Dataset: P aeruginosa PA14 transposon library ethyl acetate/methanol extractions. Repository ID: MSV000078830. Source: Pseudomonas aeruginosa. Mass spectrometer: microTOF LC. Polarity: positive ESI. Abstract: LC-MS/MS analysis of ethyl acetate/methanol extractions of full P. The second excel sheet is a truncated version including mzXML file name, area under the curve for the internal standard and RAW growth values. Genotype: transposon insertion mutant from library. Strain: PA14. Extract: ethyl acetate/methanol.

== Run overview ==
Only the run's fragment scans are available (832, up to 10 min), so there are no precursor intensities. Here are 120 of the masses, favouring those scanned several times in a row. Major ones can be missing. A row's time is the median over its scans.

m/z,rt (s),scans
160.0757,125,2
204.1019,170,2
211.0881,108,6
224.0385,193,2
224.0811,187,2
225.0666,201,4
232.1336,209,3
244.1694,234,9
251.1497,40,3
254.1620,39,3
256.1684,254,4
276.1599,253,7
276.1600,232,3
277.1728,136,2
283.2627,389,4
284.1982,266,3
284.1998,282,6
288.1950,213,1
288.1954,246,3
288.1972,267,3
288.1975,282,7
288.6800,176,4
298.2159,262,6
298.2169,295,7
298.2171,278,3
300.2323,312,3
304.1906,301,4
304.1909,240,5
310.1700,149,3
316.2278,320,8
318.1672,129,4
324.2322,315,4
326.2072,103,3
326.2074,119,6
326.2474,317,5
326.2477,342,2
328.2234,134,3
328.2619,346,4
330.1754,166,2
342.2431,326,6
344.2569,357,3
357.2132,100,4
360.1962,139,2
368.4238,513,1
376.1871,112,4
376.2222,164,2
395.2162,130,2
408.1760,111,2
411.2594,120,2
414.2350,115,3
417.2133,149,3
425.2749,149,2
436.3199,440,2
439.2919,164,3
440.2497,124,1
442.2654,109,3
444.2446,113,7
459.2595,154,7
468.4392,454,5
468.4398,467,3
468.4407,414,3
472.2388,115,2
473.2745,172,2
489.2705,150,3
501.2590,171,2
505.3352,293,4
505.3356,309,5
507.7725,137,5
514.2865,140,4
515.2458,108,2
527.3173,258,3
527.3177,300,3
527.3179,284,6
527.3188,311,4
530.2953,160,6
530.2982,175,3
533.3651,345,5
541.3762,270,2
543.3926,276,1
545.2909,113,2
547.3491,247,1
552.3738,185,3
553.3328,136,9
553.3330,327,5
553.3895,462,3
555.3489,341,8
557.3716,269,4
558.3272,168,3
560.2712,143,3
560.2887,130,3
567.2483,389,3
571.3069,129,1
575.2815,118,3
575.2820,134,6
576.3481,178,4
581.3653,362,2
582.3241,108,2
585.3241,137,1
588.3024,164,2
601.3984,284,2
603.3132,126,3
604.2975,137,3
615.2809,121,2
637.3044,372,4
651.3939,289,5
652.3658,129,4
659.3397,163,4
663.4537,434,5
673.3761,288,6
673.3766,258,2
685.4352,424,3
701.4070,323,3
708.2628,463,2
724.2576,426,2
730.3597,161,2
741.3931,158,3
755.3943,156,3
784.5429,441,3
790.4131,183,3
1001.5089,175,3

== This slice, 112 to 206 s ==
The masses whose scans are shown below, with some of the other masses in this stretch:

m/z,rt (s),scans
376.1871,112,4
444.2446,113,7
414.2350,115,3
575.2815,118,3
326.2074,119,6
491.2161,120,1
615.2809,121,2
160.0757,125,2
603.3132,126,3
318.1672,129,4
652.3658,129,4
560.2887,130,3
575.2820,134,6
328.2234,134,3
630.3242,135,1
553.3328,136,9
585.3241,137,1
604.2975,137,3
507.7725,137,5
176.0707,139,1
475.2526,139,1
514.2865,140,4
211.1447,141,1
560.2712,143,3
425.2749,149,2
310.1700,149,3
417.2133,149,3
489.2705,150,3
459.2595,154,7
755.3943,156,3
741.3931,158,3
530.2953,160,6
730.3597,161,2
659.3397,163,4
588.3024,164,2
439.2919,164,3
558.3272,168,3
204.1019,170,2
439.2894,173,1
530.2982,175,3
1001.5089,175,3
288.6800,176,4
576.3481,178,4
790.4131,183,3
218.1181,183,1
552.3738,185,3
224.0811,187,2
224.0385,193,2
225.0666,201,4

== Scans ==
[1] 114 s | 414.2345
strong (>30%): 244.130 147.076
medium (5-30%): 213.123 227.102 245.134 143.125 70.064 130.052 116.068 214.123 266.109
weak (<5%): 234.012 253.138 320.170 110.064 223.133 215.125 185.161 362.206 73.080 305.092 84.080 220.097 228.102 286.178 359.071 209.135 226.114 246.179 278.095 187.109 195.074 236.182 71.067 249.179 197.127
Likely formula C18H31N5O6 ([M+H]+, ion C18H32N5O6+). Estimated probability 0.91. Class: Polypeptides.
Fragment ions:
- 70.064 C4H8N+
- 147.076 C5H11N2O3+
- 213.123 C10H17N2O3+
- 223.133 C13H19O3+
- 227.102 C10H15N2O4+
- 244.130 C10H18N3O4+
- 253.138 C9H21N2O6+
- 266.109 C7H16N5O6+
- 320.170 C15H22N5O3+
- 362.206 C14H28N5O6+ (loss of C4H4)
Candidates for C18H31N5O6 [M+H]+, with the chance of each:
- CCC(C)C(NC(=O)CN)C(=O)N1CCCC1C(=O)NC(CCC(N)=O)C(=O)O (in silico) (11%)
- CC(C)CC(NC(=O)CN)C(=O)N1CCCC1C(=O)NC(CCC(N)=O)C(=O)O (in silico) (10%)
- something else (79%)

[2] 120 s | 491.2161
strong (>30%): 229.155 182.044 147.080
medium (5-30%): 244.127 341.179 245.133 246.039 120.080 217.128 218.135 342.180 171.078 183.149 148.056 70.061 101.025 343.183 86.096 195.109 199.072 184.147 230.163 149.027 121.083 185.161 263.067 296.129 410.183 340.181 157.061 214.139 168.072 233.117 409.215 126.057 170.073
Likely formula C20H34N4O8S ([M+H]+, ion C20H35N4O8S+). Estimated probability 0.92. Class: Polypeptides.
Fragment ions:
- 86.096 C5H12N+
- 101.025 C4H5O3+
- 120.080 C8H10N+
- 147.080 C10H11O+
- 149.027 C5H9O3S+
- 157.061 C6H9N2O3+
- 182.044 C8H8NO4+
- 183.149 C10H19N2O+
- 195.109 C5H15N4O4+
- 217.128 C8H17N4O3+
- 229.155 C11H21N2O3+
- 233.117 C14H17O3+
- 244.127 C10H18N3O4+
- 342.180 C19H24N3O3+
- 409.215 C16H33N4O6S+ (loss of C4H2O2)

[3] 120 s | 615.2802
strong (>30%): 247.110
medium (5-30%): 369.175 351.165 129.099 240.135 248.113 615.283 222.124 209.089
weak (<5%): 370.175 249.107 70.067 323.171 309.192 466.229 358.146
Likely formula C26H42N6O9S ([M+H]+, ion C26H43N6O9S+). Estimated probability 0.95. Class: Polypeptides.
Fragment ions:
- 70.067 C4H8N+
- 209.089 C5H13N4O5+
- 222.124 C11H16N3O2+
- 615.283 C26H43N6O9S+ (precursor)
Candidates for C26H42N6O9S [M+H]+, with the chance of each:
- CSCCC(NC(=O)C1CCCN1C(=O)C(CCC(=O)O)NC(=O)C(CCCCN)NC(=O)C1CCC(=O)N1)C(=O)O (in silico) (20%)
- something else (80%)

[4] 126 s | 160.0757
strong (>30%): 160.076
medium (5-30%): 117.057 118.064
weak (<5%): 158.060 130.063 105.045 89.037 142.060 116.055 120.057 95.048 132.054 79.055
Likely formula C10H9NO ([M+H]+, ion C10H10NO+). Estimated probability 0.94.
Fragment ions:
- 79.055 C6H7+ (loss of C4H3NO)
- 89.037 C7H5+ (loss of C3H5NO)
- 95.048 C6H7O+ (loss of C4H3N)
- 118.064 C8H8N+ (loss of C2H2O)
- 130.063 C9H8N+ (loss of CH2O)
- 160.076 C10H10NO+ (precursor)
Candidates for C10H9NO [M+H]+, with the chance of each:
- Hydroxymethylquinoline, Cc1cc(O)c2ccccc2n1 (29%)
- something else (71%)

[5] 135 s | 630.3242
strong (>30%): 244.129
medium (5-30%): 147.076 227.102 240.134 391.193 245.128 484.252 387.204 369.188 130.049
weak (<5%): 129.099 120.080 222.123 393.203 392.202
Likely formula C30H43N7O8 ([M+H]+, ion C30H44N7O8+). Estimated probability 0.92. Class: Polypeptides.
Fragment ions:
- 147.076 C5H11N2O3+
- 240.134 C11H18N3O3+
- 245.128 C14H17N2O2+
Candidates for C30H43N7O8 [M+H]+, with the chance of each:
- NCCCCC(NC(=O)C1CCC(=O)N1)C(=O)NC(Cc1ccccc1)C(=O)N1CCCC1C(=O)NC(CCC(N)=O)C(=O)O (in silico) (23%)
- something else (77%)

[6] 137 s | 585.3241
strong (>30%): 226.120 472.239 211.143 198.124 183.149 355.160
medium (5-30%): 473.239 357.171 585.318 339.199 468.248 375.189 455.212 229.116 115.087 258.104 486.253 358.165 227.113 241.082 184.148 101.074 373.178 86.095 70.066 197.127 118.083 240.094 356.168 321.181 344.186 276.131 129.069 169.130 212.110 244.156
Likely formula C26H44N6O9 ([M+H]+, ion C26H45N6O9+). Estimated probability 0.98.
Fragment ions:
- 70.066 C4H8N+
- 86.095 C5H12N+
- 115.087 C5H11N2O+
- 129.069 C10H9+
- 183.149 C10H19N2O+
- 198.124 C9H16N3O2+
- 211.143 C11H19N2O2+
- 226.120 C10H16N3O3+
- 240.094 C5H14N5O6+
- 344.186 C20H26NO4+
- 357.171 C10H25N6O8+
- 358.165 C15H24N3O7+
- 455.212 C20H31N4O8+
- 468.248 C21H34N5O7+
- 486.253 C21H36N5O8+ (loss of C5H9NO)
- 585.318 C26H45N6O9+ (precursor)
Candidates for C26H44N6O9 [M+H]+, with the chance of each:
- CC(C)CC(N)C(=O)N1CCCC1C(=O)NC(CCC(N)=O)C(=O)NC(CCC(=O)O)C(=O)NC(C(=O)O)C(C)C (in silico) (11%)
- CCC(C)C(N)C(=O)N1CCCC1C(=O)NC(CCC(N)=O)C(=O)NC(CCC(=O)O)C(=O)NC(C(=O)O)C(C)C (in silico) (6%)
- something else (83%)

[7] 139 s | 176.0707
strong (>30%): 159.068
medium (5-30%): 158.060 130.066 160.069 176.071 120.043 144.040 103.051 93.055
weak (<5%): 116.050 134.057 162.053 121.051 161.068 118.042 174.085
Likely formula C10H9NO2 ([M+H]+, ion C10H10NO2+). Estimated probability 0.96. Class: Quinolines and derivatives.
Fragment ions:
- 116.050 C8H6N+ (loss of C2H4O2)
- 120.043 C7H6NO+ (loss of C3H4O)
- 130.066 C9H8N+ (loss of CH2O2)
- 158.060 C10H8NO+ (loss of H2O)
- 176.071 C10H10NO2+ (precursor)
Candidates for C10H9NO2 [M+H]+, with the chance of each:
- 1-hydroxy-2-methylquinolin-4-one, Cc1cc(=O)c2ccccc2n1O (46%)
- something else (54%)

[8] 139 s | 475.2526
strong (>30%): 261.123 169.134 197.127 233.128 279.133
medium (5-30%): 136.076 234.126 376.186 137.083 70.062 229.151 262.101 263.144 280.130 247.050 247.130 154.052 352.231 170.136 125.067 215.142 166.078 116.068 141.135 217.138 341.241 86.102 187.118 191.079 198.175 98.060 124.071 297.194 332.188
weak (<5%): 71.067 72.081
Likely formula C24H34N4O6 ([M+H]+, ion C24H35N4O6+). Estimated probability 0.94. Class: Polypeptides.
Fragment ions:
- 72.081 C4H10N+
- 98.060 C5H8NO+
- 136.076 C8H10NO+
- 137.083 C6H9N4+
- 169.134 C9H17N2O+
- 187.118 C7H15N4O2+
- 197.127 C10H17N2O2+
- 233.128 C13H17N2O2+
- 261.123 C14H17N2O3+
- 262.101 C9H16N3O6+
- 263.144 C19H19O+
- 376.186 C19H26N3O5+ (loss of C5H9NO)
Candidates for C24H34N4O6 [M+H]+, with the chance of each:
- CC(C)C(N)C(=O)N1CCCC1C(=O)NC(Cc1ccc(O)cc1)C(=O)N1CCCC1C(=O)O (in silico) (19%)
- something else (81%)

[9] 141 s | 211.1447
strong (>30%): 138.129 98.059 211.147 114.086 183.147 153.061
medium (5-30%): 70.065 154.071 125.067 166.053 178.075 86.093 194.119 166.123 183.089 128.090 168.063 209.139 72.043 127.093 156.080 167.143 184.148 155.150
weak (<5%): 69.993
Cyclo(proline-leucine), CC(C)CC1NC(=O)C2CCCN2C1=O or a close isomer (C11H18N2O2, [M+H]+). Estimated probability 1.00. Class: Carboxylic acids and derivatives.
Fragment ions:
- 69.993 C2NO2+
- 70.065 C4H8N+
- 72.043 C3H6NO+
- 98.059 C5H8NO+
- 138.129 C9H16N+ (loss of C2H3NO2)
- 166.123 C10H16NO+ (loss of CH3NO)
- 183.147 C10H19N2O+ (loss of CO)
- 194.119 C11H16NO2+ (loss of NH3)
Candidates for C11H18N2O2 [M+H]+, with the chance of each:
- Cyclo(proline-leucine), CC(C)CC1NC(=O)C2CCCN2C1=O (39%)
- something else (61%)

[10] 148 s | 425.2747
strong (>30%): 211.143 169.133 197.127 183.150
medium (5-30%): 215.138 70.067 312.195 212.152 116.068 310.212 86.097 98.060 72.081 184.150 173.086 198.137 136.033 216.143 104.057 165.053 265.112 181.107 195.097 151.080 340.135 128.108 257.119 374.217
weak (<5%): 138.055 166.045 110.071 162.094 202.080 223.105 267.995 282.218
Likely formula C21H36N4O5 ([M+H]+, ion C21H37N4O5+). Estimated probability 0.97.
Fragment ions:
- 72.081 C4H10N+
- 86.097 C5H12N+
- 98.060 C5H8NO+
- 110.071 C5H8N3+
- 128.108 C7H14NO+
- 138.055 C7H8NO2+
- 166.045 C3H8N3O5+
- 169.133 C9H17N2O+
- 183.150 C10H19N2O+
- 195.097 C6H15N2O5+
- 211.143 C11H19N2O2+
- 215.138 C10H19N2O3+
- 223.105 C6H15N4O5+
- 310.212 C16H28N3O3+
Candidates for C21H36N4O5 [M+H]+, with the chance of each:
- CC(C)CC(N)C(=O)N1CCCC1C(=O)NC(C(=O)N1CCCC1C(=O)O)C(C)C (in silico) (14%)
- CCC(C)C(N)C(=O)N1CCCC1C(=O)NC(C(=O)N1CCCC1C(=O)O)C(C)C (in silico) (4%)
- something else (82%)

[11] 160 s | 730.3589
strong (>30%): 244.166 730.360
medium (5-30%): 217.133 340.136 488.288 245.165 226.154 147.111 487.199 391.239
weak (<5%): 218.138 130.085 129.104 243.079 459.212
Likely formula C35H51N7O8S ([M+H]+, ion C35H52N7O8S+). Estimated probability 0.94.
Fragment ions:
- 217.133 C13H17N2O+
- 226.154 C11H20N3O2+
- 244.166 C11H22N3O3+
- 245.165 C15H21N2O+
- 730.360 C35H52N7O8S+ (precursor)
Candidates for C35H51N7O8S [M+H]+, with the chance of each:
- CSCCC(NC(=O)C1CCC(=O)N1)C(=O)N1CCCC1C(=O)NC(Cc1ccccc1)C(=O)N1CCCC1C(=O)NC(CCCCN)C(=O)O (in silico) (23%)
- something else (77%)

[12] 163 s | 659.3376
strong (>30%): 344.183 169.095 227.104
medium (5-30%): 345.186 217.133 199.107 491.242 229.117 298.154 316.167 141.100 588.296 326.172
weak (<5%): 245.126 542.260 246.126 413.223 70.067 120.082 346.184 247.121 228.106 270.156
Likely formula C32H46N6O9 ([M+H]+, ion C32H47N6O9+). Estimated probability 0.97. Class: Carboxylic acids and derivatives.
Fragment ions:
- 70.067 C4H8N+
- 120.082 C8H10N+
- 199.107 C9H15N2O3+
- 217.133 C13H17N2O+
- 542.260 C27H36N5O7+
Candidates for C32H46N6O9 [M+H]+, with the chance of each:
- CC(N)C(=O)N1CCCC1C(=O)NC(Cc1ccccc1)C(=O)N1CCCC1C(=O)NC(CCC(=O)O)C(=O)NC(C(=O)O)C(C)C (in silico) (23%)
- something else (77%)

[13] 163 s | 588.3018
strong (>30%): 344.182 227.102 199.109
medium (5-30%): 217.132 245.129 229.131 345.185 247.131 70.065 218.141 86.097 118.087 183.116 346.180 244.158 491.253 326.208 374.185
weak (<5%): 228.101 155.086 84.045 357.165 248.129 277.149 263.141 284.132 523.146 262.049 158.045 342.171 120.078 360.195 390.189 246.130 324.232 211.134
Likely formula C29H41N5O8 ([M+H]+, ion C29H42N5O8+). Estimated probability 0.94. Class: Polypeptides.
Fragment ions:
- 70.065 C4H8N+
- 84.045 C4H6NO+
- 86.097 C5H12N+
- 118.087 C5H12NO2+
- 155.086 C12H11+
- 183.116 C14H15+
- 199.109 C9H15N2O3+
- 227.102 C10H15N2O4+
- 228.101 C14H14NO2+
- 244.158 C13H18N5+
- 245.129 C14H17N2O2+
- 248.129 C14H18NO3+
- 277.149 C10H21N4O5+
- 357.165 C16H25N2O7+
- 491.253 C24H35N4O7+ (loss of C5H7NO)
Candidates for C29H41N5O8 [M+H]+, with the chance of each:
- CC(C)C(NC(=O)C(CCC(=O)O)NC(=O)C1CCCN1C(=O)C(Cc1ccccc1)NC(=O)C1CCCN1)C(=O)O (in silico) (18%)
- CC(C)C(NC(=O)C(CCC(=O)O)NC(=O)C1CCCN1C(=O)C1CCCN1C(=O)C(N)Cc1ccccc1)C(=O)O (in silico) (3%)
- something else (79%)

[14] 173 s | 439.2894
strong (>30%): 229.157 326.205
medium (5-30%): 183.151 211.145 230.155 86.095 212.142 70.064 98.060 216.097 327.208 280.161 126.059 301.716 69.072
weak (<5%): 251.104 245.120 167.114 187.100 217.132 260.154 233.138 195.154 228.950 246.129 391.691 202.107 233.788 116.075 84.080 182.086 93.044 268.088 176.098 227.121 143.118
Likely formula C22H38N4O5 ([M+H]+, ion C22H39N4O5+). Estimated probability 0.95. Class: Polypeptides.
Fragment ions:
- 70.064 C4H8N+
- 86.095 C5H12N+
- 98.060 C5H8NO+
- 167.114 C4H15N4O3+
- 183.151 C10H19N2O+
- 211.145 C11H19N2O2+
- 216.097 C8H14N3O4+
- 230.155 C15H20NO+
- 251.104 C12H15N2O4+
- 326.205 C16H28N3O4+
Candidates for C22H38N4O5 [M+H]+, with the chance of each:
- CC(C)CC(N)C(=O)N1CCCC1C(=O)N1CCCC1C(=O)NC(CC(C)C)C(=O)O (13%)
- CCC(C)C(N)C(=O)N1CCCC1C(=O)N1CCCC1C(=O)NC(CC(C)C)C(=O)O (in silico) (6%)
- CCC(C)C(N)C(=O)N1CCCC1C(=O)N1CCCC1C(=O)NC(C(=O)O)C(C)CC (in silico) (5%)
- CCC(C)C(NC(=O)C1CCCN1C(=O)C1CCCN1C(=O)C(N)CC(C)C)C(=O)O (in silico) (4%)
- something else (72%)

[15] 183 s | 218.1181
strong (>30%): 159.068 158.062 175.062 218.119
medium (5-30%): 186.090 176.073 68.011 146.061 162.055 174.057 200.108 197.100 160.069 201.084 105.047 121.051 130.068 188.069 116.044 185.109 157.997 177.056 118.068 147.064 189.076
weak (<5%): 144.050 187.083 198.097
Likely formula C13H15NO2 ([M+H]+, ion C13H16NO2+). Estimated probability 0.94. Class: Quinolines and derivatives.
Fragment ions:
- 68.011 C3H2NO+
- 146.061 C9H8NO+ (loss of C4H8O)
- 158.062 C10H8NO+ (loss of C3H8O)
- 162.055 C9H8NO2+ (loss of C4H8)
- 186.090 C12H12NO+ (loss of CH4O)
- 188.069 C11H10NO2+ (loss of C2H6)
- 200.108 C13H14NO+ (loss of H2O)
- 218.119 C13H16NO2+ (precursor)
Candidates for C13H15NO2 [M+H]+, with the chance of each:
- 2-butyl-1-hydroxyquinolin-4-one, CCCCc1cc(=O)c2ccccc2n1O (15%)
- CC(C)Cc1cc(=O)c2ccccc2n1O (in silico) (6%)
- something else (79%)

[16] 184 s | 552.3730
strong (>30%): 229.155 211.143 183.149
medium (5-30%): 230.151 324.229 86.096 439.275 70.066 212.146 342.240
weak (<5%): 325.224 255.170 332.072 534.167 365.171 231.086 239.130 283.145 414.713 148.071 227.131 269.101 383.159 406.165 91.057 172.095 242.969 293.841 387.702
Likely formula C28H49N5O6 ([M+H]+, ion C28H50N5O6+). Estimated probability 0.94.
Fragment ions:
- 70.066 C4H8N+
- 86.096 C5H12N+
- 183.149 C10H19N2O+
- 211.143 C11H19N2O2+
- 229.155 C11H21N2O3+
- 255.170 C13H23N2O3+
- 324.229 C17H30N3O3+
- 325.224 C16H29N4O3+
Candidates for C28H49N5O6 [M+H]+, with the chance of each:
- CC(C)CC(N)C(=O)N1CCCC1C(=O)NC(CC(C)C)C(=O)N1CCCC1C(=O)NC(CC(C)C)C(=O)O (33%)
- CCC(C)C(N)C(=O)N1CCCC1C(=O)NC(C(=O)N1CCCC1C(=O)NC(C(=O)O)C(C)CC)C(C)CC (in silico) (10%)
- something else (57%)

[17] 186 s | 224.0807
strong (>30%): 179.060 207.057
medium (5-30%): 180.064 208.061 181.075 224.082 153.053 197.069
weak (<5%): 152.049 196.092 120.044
Best structure, with high confidence: phenazine-1-carboxamide, NC(=O)c1cccc2nc3ccccc3nc12 (C13H9N3O, [M+H]+). Estimated probability 0.95. Class: Diazanaphthalenes.
Fragment ions:
- 152.049 C11H6N+ (loss of C2H4N2O)
- 179.060 C12H7N2+ (loss of CH3NO)
- 181.075 C12H9N2+ (loss of HNCO)
- 197.069 C12H9N2O+ (loss of HCN)
- 207.057 C13H7N2O+ (loss of NH3)
- 224.082 C13H10N3O+ (precursor)
Candidates for C13H9N3O [M+H]+, with the chance of each:
- phenazine-1-carboxamide, NC(=O)c1cccc2nc3ccccc3nc12 (95%)
- something else (5%)

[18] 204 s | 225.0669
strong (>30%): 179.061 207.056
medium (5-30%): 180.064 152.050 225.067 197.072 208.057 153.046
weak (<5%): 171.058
Best structure, with high confidence: phenazine-1-carboxylic acid, O=C(O)c1cccc2nc3ccccc3nc12 (C13H8N2O2, [M+H]+). Estimated probability 0.96. Class: Diazanaphthalenes.
Fragment ions:
- 152.050 C11H6N+ (loss of C2H3NO2)
- 179.061 C12H7N2+ (loss of CH2O2)
- 197.072 C12H9N2O+ (loss of CO)
- 207.056 C13H7N2O+ (loss of H2O)
- 225.067 C13H9N2O2+ (precursor)
Candidates for C13H8N2O2 [M+H]+, with the chance of each:
- phenazine-1-carboxylic acid, O=C(O)c1cccc2nc3ccccc3nc12 (96%)
- something else (4%)

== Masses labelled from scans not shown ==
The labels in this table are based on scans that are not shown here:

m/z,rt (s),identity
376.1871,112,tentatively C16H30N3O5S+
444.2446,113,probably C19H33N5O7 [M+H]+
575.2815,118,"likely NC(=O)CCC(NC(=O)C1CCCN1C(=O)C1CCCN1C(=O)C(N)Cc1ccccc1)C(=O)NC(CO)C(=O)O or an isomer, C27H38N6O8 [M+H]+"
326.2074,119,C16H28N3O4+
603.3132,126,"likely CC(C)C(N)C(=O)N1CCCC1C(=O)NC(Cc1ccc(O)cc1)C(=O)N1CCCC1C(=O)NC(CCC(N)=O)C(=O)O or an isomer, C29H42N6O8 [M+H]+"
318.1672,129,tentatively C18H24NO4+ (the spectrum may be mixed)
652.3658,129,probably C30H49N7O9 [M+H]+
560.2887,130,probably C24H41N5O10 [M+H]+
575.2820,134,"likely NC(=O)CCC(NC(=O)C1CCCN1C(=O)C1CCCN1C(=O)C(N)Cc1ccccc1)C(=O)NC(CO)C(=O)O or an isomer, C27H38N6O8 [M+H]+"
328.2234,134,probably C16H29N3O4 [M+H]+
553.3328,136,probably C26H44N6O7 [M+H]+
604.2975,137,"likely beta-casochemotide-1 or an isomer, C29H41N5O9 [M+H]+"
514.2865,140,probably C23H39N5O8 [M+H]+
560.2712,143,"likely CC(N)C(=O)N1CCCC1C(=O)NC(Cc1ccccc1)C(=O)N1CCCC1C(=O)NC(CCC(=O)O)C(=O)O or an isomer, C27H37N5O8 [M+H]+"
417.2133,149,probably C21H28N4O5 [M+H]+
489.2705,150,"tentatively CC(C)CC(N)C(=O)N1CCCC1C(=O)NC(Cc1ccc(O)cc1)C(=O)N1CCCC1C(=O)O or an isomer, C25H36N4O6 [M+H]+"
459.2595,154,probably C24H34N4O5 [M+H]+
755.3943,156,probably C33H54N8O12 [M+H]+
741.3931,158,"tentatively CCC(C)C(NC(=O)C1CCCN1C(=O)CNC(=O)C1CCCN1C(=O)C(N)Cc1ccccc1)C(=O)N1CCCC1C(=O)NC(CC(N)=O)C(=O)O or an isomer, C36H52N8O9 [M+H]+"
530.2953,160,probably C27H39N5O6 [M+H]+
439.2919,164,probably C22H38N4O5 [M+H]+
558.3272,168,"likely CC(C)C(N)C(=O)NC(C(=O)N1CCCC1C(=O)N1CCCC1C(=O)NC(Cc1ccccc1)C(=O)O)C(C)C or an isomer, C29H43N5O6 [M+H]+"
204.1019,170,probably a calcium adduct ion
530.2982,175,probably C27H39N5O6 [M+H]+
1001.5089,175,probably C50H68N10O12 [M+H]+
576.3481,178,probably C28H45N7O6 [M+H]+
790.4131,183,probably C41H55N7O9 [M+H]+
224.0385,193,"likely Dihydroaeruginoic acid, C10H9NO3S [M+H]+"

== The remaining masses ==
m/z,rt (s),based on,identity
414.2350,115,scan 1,probably C18H31N5O6 [M+H]+
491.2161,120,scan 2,probably C20H34N4O8S [M+H]+
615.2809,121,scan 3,probably C26H42N6O9S [M+H]+
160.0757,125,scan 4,probably C10H9NO [M+H]+
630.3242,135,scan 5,probably C30H43N7O8 [M+H]+
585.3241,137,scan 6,probably C26H44N6O9 [M+H]+
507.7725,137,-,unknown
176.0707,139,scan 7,probably C10H9NO2 [M+H]+
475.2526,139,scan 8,probably C24H34N4O6 [M+H]+
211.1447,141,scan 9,"Cyclo(proline-leucine) or an isomer, C11H18N2O2 [M+H]+"
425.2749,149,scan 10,probably C21H36N4O5 [M+H]+
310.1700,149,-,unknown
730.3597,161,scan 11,probably C35H51N7O8S [M+H]+
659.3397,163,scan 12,probably C32H46N6O9 [M+H]+
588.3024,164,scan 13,probably C29H41N5O8 [M+H]+
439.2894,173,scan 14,probably C22H38N4O5 [M+H]+
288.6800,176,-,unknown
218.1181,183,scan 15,probably C13H15NO2 [M+H]+
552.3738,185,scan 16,probably C28H49N5O6 [M+H]+
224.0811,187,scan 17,"phenazine-1-carboxamide, C13H9N3O [M+H]+"
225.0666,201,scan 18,"phenazine-1-carboxylic acid, C13H8N2O2 [M+H]+"